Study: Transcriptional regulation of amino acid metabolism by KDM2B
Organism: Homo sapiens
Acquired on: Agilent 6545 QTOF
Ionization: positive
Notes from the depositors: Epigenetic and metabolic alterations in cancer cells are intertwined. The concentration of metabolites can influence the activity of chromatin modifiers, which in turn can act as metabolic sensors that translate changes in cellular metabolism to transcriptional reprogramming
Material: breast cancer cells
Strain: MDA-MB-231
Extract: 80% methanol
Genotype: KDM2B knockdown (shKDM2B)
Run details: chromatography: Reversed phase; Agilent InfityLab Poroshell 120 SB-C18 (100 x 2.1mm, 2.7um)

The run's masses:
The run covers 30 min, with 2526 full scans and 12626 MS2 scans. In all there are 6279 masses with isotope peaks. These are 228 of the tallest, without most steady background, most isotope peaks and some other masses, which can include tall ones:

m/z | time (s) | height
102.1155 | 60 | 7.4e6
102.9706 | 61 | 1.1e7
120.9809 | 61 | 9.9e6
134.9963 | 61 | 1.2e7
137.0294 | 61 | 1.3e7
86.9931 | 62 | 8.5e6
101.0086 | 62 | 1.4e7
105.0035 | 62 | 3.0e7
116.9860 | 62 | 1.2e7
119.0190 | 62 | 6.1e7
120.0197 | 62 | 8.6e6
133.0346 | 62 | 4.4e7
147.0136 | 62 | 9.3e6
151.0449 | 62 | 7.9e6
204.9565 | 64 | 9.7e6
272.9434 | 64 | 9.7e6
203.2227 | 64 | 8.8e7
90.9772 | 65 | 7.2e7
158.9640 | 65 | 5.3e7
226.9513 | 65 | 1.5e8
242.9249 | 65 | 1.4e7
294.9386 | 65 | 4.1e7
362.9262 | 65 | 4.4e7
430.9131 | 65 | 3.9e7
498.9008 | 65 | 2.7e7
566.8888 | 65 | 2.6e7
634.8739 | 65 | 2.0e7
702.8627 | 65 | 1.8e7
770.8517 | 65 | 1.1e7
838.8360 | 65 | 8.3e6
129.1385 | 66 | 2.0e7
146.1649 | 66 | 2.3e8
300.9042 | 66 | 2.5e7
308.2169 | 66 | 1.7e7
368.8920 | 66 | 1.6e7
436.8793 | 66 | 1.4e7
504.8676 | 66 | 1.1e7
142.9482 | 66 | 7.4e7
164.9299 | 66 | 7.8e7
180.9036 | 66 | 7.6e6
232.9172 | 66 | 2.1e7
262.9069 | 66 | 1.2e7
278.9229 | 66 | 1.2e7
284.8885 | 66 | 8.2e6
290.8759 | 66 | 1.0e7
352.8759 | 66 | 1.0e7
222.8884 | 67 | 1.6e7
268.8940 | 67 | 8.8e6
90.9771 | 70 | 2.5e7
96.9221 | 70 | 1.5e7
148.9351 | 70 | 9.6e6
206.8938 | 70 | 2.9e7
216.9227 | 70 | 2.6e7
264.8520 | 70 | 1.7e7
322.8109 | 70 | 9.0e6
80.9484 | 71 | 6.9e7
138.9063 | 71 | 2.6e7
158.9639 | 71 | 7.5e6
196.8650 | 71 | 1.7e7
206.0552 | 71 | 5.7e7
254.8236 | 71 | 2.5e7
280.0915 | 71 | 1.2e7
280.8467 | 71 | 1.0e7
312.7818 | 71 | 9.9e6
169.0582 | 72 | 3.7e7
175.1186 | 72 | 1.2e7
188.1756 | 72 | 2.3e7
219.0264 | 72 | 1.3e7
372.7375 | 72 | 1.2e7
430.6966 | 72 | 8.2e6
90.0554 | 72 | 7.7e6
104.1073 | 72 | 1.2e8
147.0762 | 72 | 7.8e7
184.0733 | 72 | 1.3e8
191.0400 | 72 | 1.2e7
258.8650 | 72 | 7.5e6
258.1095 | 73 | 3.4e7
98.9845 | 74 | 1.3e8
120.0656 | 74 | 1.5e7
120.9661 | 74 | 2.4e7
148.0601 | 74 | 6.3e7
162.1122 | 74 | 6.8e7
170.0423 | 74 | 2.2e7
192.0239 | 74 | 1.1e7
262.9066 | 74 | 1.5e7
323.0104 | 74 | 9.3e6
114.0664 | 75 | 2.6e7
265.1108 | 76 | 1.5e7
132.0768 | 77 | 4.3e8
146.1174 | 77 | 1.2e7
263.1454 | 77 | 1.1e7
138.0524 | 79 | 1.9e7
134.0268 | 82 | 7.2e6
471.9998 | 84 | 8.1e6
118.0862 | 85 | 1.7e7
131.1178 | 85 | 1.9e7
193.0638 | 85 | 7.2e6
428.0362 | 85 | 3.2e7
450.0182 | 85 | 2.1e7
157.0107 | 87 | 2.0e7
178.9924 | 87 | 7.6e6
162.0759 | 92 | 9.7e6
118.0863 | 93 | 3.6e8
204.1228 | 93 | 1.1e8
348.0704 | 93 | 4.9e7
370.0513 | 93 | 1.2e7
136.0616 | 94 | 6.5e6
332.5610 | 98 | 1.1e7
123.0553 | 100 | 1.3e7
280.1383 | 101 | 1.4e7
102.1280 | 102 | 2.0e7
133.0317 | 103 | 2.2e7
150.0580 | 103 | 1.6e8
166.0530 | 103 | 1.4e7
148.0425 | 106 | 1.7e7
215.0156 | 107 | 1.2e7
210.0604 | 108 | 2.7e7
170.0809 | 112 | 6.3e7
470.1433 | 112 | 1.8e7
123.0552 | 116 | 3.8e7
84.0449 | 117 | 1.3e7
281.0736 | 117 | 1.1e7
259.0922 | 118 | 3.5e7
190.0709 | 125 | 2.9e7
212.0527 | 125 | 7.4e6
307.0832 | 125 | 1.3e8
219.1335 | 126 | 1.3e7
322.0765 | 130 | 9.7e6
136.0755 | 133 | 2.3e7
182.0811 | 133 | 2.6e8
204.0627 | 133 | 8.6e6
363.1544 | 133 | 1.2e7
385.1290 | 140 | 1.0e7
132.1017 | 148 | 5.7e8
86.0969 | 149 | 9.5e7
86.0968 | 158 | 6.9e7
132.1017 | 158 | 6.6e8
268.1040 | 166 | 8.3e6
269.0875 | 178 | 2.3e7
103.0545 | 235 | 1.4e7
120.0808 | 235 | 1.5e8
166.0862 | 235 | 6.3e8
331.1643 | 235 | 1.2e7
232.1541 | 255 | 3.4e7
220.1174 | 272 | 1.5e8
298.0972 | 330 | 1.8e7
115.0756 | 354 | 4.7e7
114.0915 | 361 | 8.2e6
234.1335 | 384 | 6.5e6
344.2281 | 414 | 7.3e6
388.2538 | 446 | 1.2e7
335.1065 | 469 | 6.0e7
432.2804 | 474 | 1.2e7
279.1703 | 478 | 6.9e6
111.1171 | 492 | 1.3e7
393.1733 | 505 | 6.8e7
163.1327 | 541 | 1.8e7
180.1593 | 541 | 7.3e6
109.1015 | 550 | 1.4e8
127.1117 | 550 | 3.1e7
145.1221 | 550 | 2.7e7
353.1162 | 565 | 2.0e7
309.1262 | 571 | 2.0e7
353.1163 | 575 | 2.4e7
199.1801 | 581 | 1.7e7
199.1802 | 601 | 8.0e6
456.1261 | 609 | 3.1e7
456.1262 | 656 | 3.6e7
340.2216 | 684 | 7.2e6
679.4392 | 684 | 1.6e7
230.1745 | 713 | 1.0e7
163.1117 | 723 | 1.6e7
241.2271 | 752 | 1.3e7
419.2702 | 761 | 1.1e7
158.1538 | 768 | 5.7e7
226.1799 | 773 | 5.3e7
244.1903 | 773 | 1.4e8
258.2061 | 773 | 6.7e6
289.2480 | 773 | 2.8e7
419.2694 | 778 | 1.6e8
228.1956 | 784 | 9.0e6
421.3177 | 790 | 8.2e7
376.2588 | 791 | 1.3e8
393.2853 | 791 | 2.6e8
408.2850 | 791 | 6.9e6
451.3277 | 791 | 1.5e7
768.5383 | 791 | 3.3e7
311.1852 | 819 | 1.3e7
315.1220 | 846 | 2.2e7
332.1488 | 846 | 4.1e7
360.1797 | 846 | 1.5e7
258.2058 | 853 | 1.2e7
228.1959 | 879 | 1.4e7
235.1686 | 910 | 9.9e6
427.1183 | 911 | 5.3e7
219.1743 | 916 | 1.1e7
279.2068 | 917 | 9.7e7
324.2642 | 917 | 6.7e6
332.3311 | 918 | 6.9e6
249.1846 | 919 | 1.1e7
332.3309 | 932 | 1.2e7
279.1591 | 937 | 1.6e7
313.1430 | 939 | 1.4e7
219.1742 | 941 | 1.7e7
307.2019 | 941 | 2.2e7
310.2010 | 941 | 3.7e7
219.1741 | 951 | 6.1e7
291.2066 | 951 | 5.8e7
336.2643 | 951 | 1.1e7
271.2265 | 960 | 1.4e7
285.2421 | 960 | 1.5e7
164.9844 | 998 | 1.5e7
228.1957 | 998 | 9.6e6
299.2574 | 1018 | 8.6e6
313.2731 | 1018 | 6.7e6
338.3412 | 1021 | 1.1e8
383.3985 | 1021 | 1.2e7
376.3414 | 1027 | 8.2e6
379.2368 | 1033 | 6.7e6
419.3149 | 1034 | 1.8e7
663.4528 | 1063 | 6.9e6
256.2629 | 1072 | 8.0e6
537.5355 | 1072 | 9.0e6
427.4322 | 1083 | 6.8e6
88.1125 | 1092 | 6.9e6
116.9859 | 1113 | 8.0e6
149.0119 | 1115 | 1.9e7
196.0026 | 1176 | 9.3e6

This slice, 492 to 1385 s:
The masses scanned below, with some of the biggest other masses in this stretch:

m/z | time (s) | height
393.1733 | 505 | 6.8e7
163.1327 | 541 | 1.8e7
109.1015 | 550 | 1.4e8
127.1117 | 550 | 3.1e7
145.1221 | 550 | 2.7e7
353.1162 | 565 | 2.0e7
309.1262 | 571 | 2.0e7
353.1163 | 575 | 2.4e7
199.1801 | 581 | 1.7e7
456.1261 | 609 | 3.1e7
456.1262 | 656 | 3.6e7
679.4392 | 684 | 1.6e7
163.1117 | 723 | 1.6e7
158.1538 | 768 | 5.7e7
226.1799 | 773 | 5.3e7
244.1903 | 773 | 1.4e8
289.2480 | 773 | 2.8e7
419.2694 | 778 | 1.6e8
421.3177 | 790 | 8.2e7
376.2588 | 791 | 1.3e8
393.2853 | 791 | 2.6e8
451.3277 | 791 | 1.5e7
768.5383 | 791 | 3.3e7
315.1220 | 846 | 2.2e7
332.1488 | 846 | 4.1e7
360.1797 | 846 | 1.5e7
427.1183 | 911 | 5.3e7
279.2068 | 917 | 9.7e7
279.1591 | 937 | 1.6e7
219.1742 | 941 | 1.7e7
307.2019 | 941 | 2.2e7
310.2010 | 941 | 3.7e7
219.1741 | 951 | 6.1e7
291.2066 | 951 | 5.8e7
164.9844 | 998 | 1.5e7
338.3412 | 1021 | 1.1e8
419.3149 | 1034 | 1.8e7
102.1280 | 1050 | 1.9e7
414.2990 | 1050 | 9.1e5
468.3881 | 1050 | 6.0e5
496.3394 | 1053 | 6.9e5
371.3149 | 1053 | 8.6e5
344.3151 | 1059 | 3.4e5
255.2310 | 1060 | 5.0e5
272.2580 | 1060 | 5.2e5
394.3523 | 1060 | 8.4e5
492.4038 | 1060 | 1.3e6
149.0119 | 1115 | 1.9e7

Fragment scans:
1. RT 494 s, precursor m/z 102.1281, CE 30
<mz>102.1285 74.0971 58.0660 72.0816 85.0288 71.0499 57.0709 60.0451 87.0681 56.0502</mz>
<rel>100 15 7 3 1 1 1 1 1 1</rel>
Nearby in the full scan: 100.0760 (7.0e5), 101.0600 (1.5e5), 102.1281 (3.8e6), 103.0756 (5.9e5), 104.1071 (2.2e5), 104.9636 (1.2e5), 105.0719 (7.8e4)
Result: Likely Triethylamine, CCN(CC)CC (C6H15N, [M+H]+). Class: Organonitrogen compounds.
Structure candidates for C6H15N [M+H]+, most likely first: Triethylamine, CCN(CC)CC, p=76%; something else, p=24%
Peak formulas, by exact mass: 102.1285 C6H16N+ precursor; 74.0971 C4H12N+; 72.0816 C4H10N+; 58.0660 C3H8N+; 57.0709 C4H9+

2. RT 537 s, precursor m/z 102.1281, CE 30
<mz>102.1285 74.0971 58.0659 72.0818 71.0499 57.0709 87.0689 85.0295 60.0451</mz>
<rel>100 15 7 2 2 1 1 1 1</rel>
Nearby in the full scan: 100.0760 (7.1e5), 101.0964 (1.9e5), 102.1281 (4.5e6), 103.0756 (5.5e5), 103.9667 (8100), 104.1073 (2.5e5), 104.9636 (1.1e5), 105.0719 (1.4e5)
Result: Likely Triethylamine, CCN(CC)CC (C6H15N, [M+H]+). Class: Organonitrogen compounds.
Structure candidates for C6H15N [M+H]+, most likely first: Triethylamine, CCN(CC)CC, p=76%; something else, p=24%
Peak formulas, by exact mass: 102.1285 C6H16N+ precursor; 74.0971 C4H12N+; 72.0818 C4H10N+; 58.0659 C3H8N+; 57.0709 C4H9+

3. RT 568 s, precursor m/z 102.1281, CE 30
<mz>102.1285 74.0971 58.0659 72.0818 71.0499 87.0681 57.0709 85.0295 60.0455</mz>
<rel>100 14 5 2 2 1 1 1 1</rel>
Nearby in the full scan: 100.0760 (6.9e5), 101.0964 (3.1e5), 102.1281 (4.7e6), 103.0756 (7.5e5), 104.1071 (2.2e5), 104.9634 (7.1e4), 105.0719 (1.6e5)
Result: Likely Triethylamine, CCN(CC)CC (C6H15N, [M+H]+). Class: Organonitrogen compounds.
Structure candidates for C6H15N [M+H]+, most likely first: Triethylamine, CCN(CC)CC, p=76%; something else, p=24%
Peak formulas, by exact mass: 102.1285 C6H16N+ precursor; 74.0971 C4H12N+; 72.0818 C4H10N+; 58.0659 C3H8N+; 57.0709 C4H9+

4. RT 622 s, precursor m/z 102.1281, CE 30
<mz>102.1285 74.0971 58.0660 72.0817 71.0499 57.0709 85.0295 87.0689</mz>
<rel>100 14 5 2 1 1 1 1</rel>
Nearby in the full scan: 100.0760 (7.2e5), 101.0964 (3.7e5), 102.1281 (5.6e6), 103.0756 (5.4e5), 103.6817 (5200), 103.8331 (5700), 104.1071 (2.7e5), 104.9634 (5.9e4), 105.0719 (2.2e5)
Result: Likely Triethylamine, CCN(CC)CC (C6H15N, [M+H]+). Class: Organonitrogen compounds.
Structure candidates for C6H15N [M+H]+, most likely first: Triethylamine, CCN(CC)CC, p=77%; something else, p=23%
Peak formulas, by exact mass: 102.1285 C6H16N+ precursor; 74.0971 C4H12N+; 72.0817 C4H10N+; 58.0660 C3H8N+; 57.0709 C4H9+

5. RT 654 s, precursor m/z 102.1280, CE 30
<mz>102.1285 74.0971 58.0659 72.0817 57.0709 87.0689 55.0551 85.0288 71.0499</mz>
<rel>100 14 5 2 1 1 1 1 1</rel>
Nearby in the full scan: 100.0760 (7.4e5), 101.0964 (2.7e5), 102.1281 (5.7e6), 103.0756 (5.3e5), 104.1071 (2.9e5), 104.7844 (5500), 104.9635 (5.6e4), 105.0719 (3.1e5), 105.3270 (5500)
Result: Likely Triethylamine, CCN(CC)CC (C6H15N, [M+H]+). Class: Organonitrogen compounds.
Structure candidates for C6H15N [M+H]+, most likely first: Triethylamine, CCN(CC)CC, p=77%; something else, p=23%
Peak formulas, by exact mass: 102.1285 C6H16N+ precursor; 74.0971 C4H12N+; 72.0817 C4H10N+; 58.0659 C3H8N+; 57.0709 C4H9+; 55.0551 C4H7+

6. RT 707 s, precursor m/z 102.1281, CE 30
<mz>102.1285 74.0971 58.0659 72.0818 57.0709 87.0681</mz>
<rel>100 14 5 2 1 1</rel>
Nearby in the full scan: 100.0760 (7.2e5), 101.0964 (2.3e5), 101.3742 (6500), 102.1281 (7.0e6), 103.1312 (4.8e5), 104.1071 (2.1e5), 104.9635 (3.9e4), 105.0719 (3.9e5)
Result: Likely Triethylamine, CCN(CC)CC (C6H15N, [M+H]+).
Structure candidates for C6H15N [M+H]+, most likely first: Triethylamine, CCN(CC)CC, p=78%; something else, p=22%
Peak formulas, by exact mass: 102.1285 C6H16N+ precursor; 74.0971 C4H12N+; 72.0818 C4H10N+; 58.0659 C3H8N+; 57.0709 C4H9+

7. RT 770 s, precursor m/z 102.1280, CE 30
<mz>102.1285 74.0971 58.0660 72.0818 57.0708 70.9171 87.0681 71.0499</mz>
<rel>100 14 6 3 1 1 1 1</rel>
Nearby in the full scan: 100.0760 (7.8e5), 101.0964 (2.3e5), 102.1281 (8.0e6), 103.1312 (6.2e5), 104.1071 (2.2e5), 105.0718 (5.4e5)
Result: Likely Triethylamine, CCN(CC)CC (C6H15N, [M+H]+). Class: Organonitrogen compounds.
Structure candidates for C6H15N [M+H]+, most likely first: Triethylamine, CCN(CC)CC, p=77%; something else, p=23%
Peak formulas, by exact mass: 102.1285 C6H16N+ precursor; 74.0971 C4H12N+; 72.0818 C4H10N+; 58.0660 C3H8N+; 57.0708 C4H9+

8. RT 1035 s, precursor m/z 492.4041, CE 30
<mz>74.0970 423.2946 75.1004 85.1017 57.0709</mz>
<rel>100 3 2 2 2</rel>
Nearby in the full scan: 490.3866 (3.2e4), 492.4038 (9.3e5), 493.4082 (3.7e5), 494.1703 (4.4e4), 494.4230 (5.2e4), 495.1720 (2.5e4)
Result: Best ion formula, uncertain: C30H54NO4+.

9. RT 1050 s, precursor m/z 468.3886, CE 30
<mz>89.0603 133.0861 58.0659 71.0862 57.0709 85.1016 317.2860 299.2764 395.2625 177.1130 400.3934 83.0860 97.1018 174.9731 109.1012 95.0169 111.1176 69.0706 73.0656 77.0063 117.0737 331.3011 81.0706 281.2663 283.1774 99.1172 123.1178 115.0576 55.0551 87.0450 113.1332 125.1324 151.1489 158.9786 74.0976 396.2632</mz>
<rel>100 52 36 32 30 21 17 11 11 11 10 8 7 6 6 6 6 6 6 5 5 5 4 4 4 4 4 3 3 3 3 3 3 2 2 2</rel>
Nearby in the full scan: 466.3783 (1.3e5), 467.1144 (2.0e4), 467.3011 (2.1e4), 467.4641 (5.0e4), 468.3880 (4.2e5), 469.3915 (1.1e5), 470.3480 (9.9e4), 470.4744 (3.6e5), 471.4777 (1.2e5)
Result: The ion is C24H54NO7+. Class: Organooxygen compounds.
Peak formulas, by exact mass: 111.1176 C8H15+; 109.1012 C8H13+; 99.1172 C7H15+; 97.1018 C7H13+; 85.1016 C6H13+; 83.0860 C6H11+; 81.0706 C6H9+; 73.0656 C4H9O+; 71.0862 C5H11+; 69.0706 C5H9+; 57.0709 C4H9+

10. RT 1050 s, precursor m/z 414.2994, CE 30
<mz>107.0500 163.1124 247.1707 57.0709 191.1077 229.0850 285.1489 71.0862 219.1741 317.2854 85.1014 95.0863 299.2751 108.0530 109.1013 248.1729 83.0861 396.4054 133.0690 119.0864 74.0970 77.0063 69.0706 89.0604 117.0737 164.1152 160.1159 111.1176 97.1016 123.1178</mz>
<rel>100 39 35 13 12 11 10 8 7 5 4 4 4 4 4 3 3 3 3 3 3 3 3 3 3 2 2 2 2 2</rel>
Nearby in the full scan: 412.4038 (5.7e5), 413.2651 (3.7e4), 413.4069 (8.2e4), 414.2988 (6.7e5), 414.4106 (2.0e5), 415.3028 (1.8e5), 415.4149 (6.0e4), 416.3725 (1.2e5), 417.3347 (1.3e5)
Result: The ion is C26H40NO3+.
Peak formulas, by exact mass: 317.2854 C22H37O+; 299.2751 C22H35+; 285.1489 C18H21O3+; 247.1707 C16H23O2+; 191.1077 C12H15O2+; 163.1124 C11H15O+; 107.0500 C7H7O+; 95.0863 C7H11+; 85.1014 C6H13+; 71.0862 C5H11+; 57.0709 C4H9+

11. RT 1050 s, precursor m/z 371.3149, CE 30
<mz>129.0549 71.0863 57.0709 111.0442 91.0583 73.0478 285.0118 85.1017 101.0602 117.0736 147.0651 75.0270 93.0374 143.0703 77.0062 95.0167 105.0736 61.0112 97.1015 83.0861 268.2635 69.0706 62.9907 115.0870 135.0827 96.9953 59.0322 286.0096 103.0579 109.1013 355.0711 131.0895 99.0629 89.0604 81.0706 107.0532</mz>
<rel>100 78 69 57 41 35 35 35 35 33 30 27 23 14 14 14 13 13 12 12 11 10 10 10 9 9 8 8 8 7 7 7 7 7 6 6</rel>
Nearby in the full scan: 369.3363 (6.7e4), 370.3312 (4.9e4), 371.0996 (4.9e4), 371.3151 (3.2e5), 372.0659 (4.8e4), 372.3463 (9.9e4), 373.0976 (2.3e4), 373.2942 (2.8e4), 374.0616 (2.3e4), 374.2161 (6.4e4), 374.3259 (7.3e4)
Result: Likely formula C22H42O4 ([M+H]+, ion C22H43O4+). Class: Fatty Acyls.
Structure candidates for C22H42O4 [M+H]+, most likely first: Di(2-ethylhexyl) adipate, CCCCC(CC)COC(=O)CCCCC(=O)OCC(CC)CCCC, p=14%; Dioctyl adipate, CCCCCCCCOC(=O)CCCCC(=O)OCCCCCCCC, p=5%; 6-O-(3-methylbutyl) 1-O-undecyl hexanedioate, CCCCCCCCCCCOC(=O)CCCCC(=O)OCCC(C)C, p=4%; 6-(14-methylpentadecoxy)-6-oxohexanoic acid, CC(C)CCCCCCCCCCCCCOC(=O)CCCCC(=O)O, p=4%; something else, p=73%
Peak formulas, by exact mass: 147.0651 C6H11O4+; 143.0703 C7H11O3+; 129.0549 C6H9O3+; 111.0442 C6H7O2+; 109.1013 C8H13+; 101.0602 C5H9O2+; 97.1015 C7H13+; 85.1017 C6H13+; 83.0861 C6H11+; 81.0706 C6H9+; 71.0863 C5H11+; 69.0706 C5H9+; 57.0709 C4H9+

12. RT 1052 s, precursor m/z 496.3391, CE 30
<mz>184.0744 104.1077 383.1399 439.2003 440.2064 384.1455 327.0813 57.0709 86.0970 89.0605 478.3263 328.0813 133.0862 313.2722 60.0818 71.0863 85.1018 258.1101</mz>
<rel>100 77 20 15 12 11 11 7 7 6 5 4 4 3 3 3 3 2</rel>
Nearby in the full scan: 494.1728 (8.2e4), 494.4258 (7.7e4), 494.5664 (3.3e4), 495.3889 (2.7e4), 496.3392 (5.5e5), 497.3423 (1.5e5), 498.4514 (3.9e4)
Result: Fragments are those of a lysophosphatidylcholine. Mass fits LPC 16:0, C24H50NO7P, as [M+H]+. Branching and the place of the chain on the backbone are not determined.
Peak formulas, by exact mass: 184.0744 C5H15NO4P+; 104.1077 C5H14NO+; 86.0970 C5H12N+; 57.0709 C4H9+

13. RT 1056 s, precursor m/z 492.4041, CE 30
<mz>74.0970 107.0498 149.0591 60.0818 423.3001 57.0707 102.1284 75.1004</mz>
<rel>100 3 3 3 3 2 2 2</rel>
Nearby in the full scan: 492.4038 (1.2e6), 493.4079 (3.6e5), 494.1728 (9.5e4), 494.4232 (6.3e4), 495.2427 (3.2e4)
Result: Best ion formula, uncertain: C30H54NO4+.

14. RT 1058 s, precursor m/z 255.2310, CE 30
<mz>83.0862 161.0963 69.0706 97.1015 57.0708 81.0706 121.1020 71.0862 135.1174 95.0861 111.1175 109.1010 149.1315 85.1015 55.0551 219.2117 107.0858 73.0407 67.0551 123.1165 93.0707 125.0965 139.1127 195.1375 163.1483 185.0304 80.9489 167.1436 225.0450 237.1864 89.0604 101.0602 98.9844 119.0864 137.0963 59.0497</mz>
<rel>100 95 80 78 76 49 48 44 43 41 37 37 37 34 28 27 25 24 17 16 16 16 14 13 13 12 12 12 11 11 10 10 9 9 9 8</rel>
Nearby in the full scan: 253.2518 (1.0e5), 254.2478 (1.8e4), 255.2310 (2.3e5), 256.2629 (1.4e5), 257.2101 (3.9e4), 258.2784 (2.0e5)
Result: The ion is C16H31O2+.
Peak formulas, by exact mass: 219.2117 C16H27+; 167.1436 C11H19O+; 139.1127 C9H15O+; 137.0963 C9H13O+; 135.1174 C10H15+; 125.0965 C8H13O+; 123.1165 C9H15+; 121.1020 C9H13+; 119.0864 C9H11+; 111.1175 C8H15+; 109.1010 C8H13+; 107.0858 C8H11+; 101.0602 C5H9O2+; 97.1015 C7H13+; 95.0861 C7H11+; 93.0707 C7H9+; 85.1015 C6H13+; 83.0862 C6H11+; 81.0706 C6H9+; 71.0862 C5H11+; 69.0706 C5H9+; 67.0551 C5H7+; 59.0497 C3H7O+; 57.0708 C4H9+; 55.0551 C4H7+

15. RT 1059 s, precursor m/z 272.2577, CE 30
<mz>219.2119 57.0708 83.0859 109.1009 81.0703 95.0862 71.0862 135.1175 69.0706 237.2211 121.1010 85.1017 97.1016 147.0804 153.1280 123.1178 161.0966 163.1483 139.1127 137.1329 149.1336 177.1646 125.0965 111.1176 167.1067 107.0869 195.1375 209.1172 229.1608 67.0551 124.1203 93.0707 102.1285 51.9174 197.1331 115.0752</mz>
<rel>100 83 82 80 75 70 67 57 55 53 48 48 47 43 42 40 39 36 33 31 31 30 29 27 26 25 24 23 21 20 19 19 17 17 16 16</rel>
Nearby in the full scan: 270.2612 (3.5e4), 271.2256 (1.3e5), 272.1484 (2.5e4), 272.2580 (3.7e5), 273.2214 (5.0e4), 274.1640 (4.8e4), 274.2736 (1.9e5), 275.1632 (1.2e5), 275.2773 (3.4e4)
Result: The ion is C16H34NO2+.
Peak formulas, by exact mass: 219.2119 C16H27+; 177.1646 C13H21+; 149.1336 C11H17+; 139.1127 C9H15O+; 137.1329 C10H17+; 135.1175 C10H15+; 125.0965 C8H13O+; 123.1178 C9H15+; 121.1010 C9H13+; 115.0752 C6H11O2+; 111.1176 C8H15+; 109.1009 C8H13+; 107.0869 C8H11+; 97.1016 C7H13+; 95.0862 C7H11+; 93.0707 C7H9+; 85.1017 C6H13+; 83.0859 C6H11+; 81.0703 C6H9+; 71.0862 C5H11+; 69.0706 C5H9+; 67.0551 C5H7+; 57.0708 C4H9+

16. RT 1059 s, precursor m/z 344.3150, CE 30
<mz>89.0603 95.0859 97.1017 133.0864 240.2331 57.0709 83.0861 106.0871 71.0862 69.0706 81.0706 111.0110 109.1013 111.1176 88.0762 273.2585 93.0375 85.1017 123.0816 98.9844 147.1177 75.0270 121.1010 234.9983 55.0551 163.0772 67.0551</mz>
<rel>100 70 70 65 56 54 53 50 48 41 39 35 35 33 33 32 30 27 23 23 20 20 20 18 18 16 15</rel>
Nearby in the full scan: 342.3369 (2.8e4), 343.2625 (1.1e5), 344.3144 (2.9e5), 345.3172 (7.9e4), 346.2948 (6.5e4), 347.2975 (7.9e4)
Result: The ion is C20H42NO3+.
Peak formulas, by exact mass: 273.2585 C20H33+; 240.2331 C15H30NO+; 147.1177 C11H15+; 123.0816 C8H11O+; 121.1010 C9H13+; 111.1176 C8H15+; 109.1013 C8H13+; 97.1017 C7H13+; 95.0859 C7H11+; 85.1017 C6H13+; 83.0861 C6H11+; 81.0706 C6H9+; 71.0862 C5H11+; 69.0706 C5H9+; 67.0551 C5H7+; 57.0709 C4H9+; 55.0551 C4H7+

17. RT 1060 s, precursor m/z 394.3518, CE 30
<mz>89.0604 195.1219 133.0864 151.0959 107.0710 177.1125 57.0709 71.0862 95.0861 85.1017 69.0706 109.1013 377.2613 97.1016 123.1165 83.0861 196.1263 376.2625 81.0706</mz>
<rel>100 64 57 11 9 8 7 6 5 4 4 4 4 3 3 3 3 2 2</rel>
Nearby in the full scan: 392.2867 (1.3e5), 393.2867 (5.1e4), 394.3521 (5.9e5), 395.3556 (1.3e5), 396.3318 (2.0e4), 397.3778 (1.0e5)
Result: Likely formula C21H44O5 ([M+NH4]+, ion C21H48NO5+). Class: Organooxygen compounds.
Structure candidates for C21H44O5 [M+NH4]+, most likely first: 2-[2-[2-(2-tridecoxyethoxy)ethoxy]ethoxy]ethanol, CCCCCCCCCCCCCOCCOCCOCCOCCO, p=13%; 2-[2-[2-(2-tridecan-7-yloxyethoxy)ethoxy]ethoxy]ethanol, CCCCCCC(CCCCCC)OCCOCCOCCOCCO, p=6%; CCCCCCCCCCCC(C)OCCOCCOCCOCCO (in silico), p=4%; something else, p=77%
Peak formulas, by exact mass: 109.1013 C8H13+; 107.0710 C4H11O3+; 95.0861 C7H11+; 85.1017 C6H13+; 71.0862 C5H11+; 69.0706 C5H9+; 57.0709 C4H9+

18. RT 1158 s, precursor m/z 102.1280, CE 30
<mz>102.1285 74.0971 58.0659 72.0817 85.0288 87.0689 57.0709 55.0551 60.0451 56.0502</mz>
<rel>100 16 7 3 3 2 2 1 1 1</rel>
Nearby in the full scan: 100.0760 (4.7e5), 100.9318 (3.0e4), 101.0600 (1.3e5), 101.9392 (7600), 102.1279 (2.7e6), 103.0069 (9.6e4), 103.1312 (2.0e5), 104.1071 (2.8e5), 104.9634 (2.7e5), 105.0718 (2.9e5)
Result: Likely Triethylamine, CCN(CC)CC (C6H15N, [M+H]+). Class: Organonitrogen compounds.
Structure candidates for C6H15N [M+H]+, most likely first: Triethylamine, CCN(CC)CC, p=76%; something else, p=24%
Peak formulas, by exact mass: 102.1285 C6H16N+ precursor; 74.0971 C4H12N+; 72.0817 C4H10N+; 58.0659 C3H8N+; 57.0709 C4H9+; 55.0551 C4H7+

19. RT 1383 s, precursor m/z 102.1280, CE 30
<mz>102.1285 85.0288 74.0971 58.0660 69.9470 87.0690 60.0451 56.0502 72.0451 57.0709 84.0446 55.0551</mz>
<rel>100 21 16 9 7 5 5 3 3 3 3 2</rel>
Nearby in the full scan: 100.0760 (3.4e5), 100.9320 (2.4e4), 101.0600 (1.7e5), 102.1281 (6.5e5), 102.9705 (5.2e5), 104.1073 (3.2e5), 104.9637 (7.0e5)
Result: Likely formula C6H15N ([M+H]+, ion C6H16N+).

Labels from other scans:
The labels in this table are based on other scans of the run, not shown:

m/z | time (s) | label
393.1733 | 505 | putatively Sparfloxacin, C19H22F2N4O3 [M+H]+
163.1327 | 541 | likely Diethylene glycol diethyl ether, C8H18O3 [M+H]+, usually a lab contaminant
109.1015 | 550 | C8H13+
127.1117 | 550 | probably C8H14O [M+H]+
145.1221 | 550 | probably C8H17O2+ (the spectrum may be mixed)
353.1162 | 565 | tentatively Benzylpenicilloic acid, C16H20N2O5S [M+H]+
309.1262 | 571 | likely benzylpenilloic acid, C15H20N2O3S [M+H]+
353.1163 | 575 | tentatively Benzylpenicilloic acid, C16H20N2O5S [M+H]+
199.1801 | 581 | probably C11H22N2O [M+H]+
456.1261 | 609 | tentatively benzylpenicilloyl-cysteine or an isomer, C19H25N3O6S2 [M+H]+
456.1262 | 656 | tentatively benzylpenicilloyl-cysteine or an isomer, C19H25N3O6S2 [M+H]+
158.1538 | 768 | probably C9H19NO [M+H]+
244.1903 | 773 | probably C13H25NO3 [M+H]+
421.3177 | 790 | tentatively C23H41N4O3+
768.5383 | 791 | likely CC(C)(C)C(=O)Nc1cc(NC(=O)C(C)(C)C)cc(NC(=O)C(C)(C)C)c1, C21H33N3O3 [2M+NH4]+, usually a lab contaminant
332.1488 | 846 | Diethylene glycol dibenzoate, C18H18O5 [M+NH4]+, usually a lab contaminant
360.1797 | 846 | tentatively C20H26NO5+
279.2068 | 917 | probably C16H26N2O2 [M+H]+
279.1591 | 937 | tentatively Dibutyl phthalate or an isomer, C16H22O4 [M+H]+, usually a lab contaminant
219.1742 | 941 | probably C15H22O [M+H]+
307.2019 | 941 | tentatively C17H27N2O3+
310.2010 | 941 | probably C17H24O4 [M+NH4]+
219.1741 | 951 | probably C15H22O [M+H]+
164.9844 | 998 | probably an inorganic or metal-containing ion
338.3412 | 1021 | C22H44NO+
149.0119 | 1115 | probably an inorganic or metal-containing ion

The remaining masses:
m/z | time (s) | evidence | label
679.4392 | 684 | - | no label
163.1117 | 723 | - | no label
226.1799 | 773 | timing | probably [M+H-H2O]+ of the molecule that gives 244.1903 (C13H25NO3)
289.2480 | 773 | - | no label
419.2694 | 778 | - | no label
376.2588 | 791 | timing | probably [M+H]+ of the molecule that gives 768.5383 (C21H33N3O3), usually a lab contaminant
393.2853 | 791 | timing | probably [M+NH4]+ of the molecule that gives 768.5383 (C21H33N3O3), usually a lab contaminant
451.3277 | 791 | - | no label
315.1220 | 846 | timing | probably [M+H]+ of the molecule that gives 332.1488 (Diethylene glycol dibenzoate), usually a lab contaminant
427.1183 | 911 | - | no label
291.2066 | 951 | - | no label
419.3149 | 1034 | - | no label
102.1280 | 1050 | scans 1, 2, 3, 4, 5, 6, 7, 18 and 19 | likely Triethylamine, C6H15N [M+H]+, usually a lab contaminant
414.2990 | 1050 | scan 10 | C26H40NO3+
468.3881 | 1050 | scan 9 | C24H54NO7+
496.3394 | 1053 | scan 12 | LPC 16:0, C24H50NO7P [M+H]+
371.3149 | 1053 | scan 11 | probably C22H42O4 [M+H]+
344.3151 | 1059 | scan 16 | C20H42NO3+
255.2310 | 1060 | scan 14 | C16H31O2+
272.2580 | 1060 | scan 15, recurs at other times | C16H34NO2+ (perhaps background, or a peak's tail)
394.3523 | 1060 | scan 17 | probably C21H44O5 [M+NH4]+, in a PEG-type series, so probably a contaminant
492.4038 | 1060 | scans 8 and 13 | tentatively C30H54NO4+

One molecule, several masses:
- At 773 s, 2 masses probably come from one molecule, C13H25NO3: 244.1903 [M+H]+ and 226.1799 [M+H-H2O]+.
- At 791 s, 3 masses probably come from one molecule, likely CC(C)(C)C(=O)Nc1cc(NC(=O)C(C)(C)C)cc(NC(=O)C(C)(C)C)c1 (C21H33N3O3), usually a lab contaminant: 768.5383 [2M+NH4]+, 376.2588 [M+H]+ and 393.2853 [M+NH4]+.
- At 846 s, 2 masses probably come from one molecule, Diethylene glycol dibenzoate (C18H18O5), usually a lab contaminant: 332.1488 [M+NH4]+ and 315.1220 [M+H]+.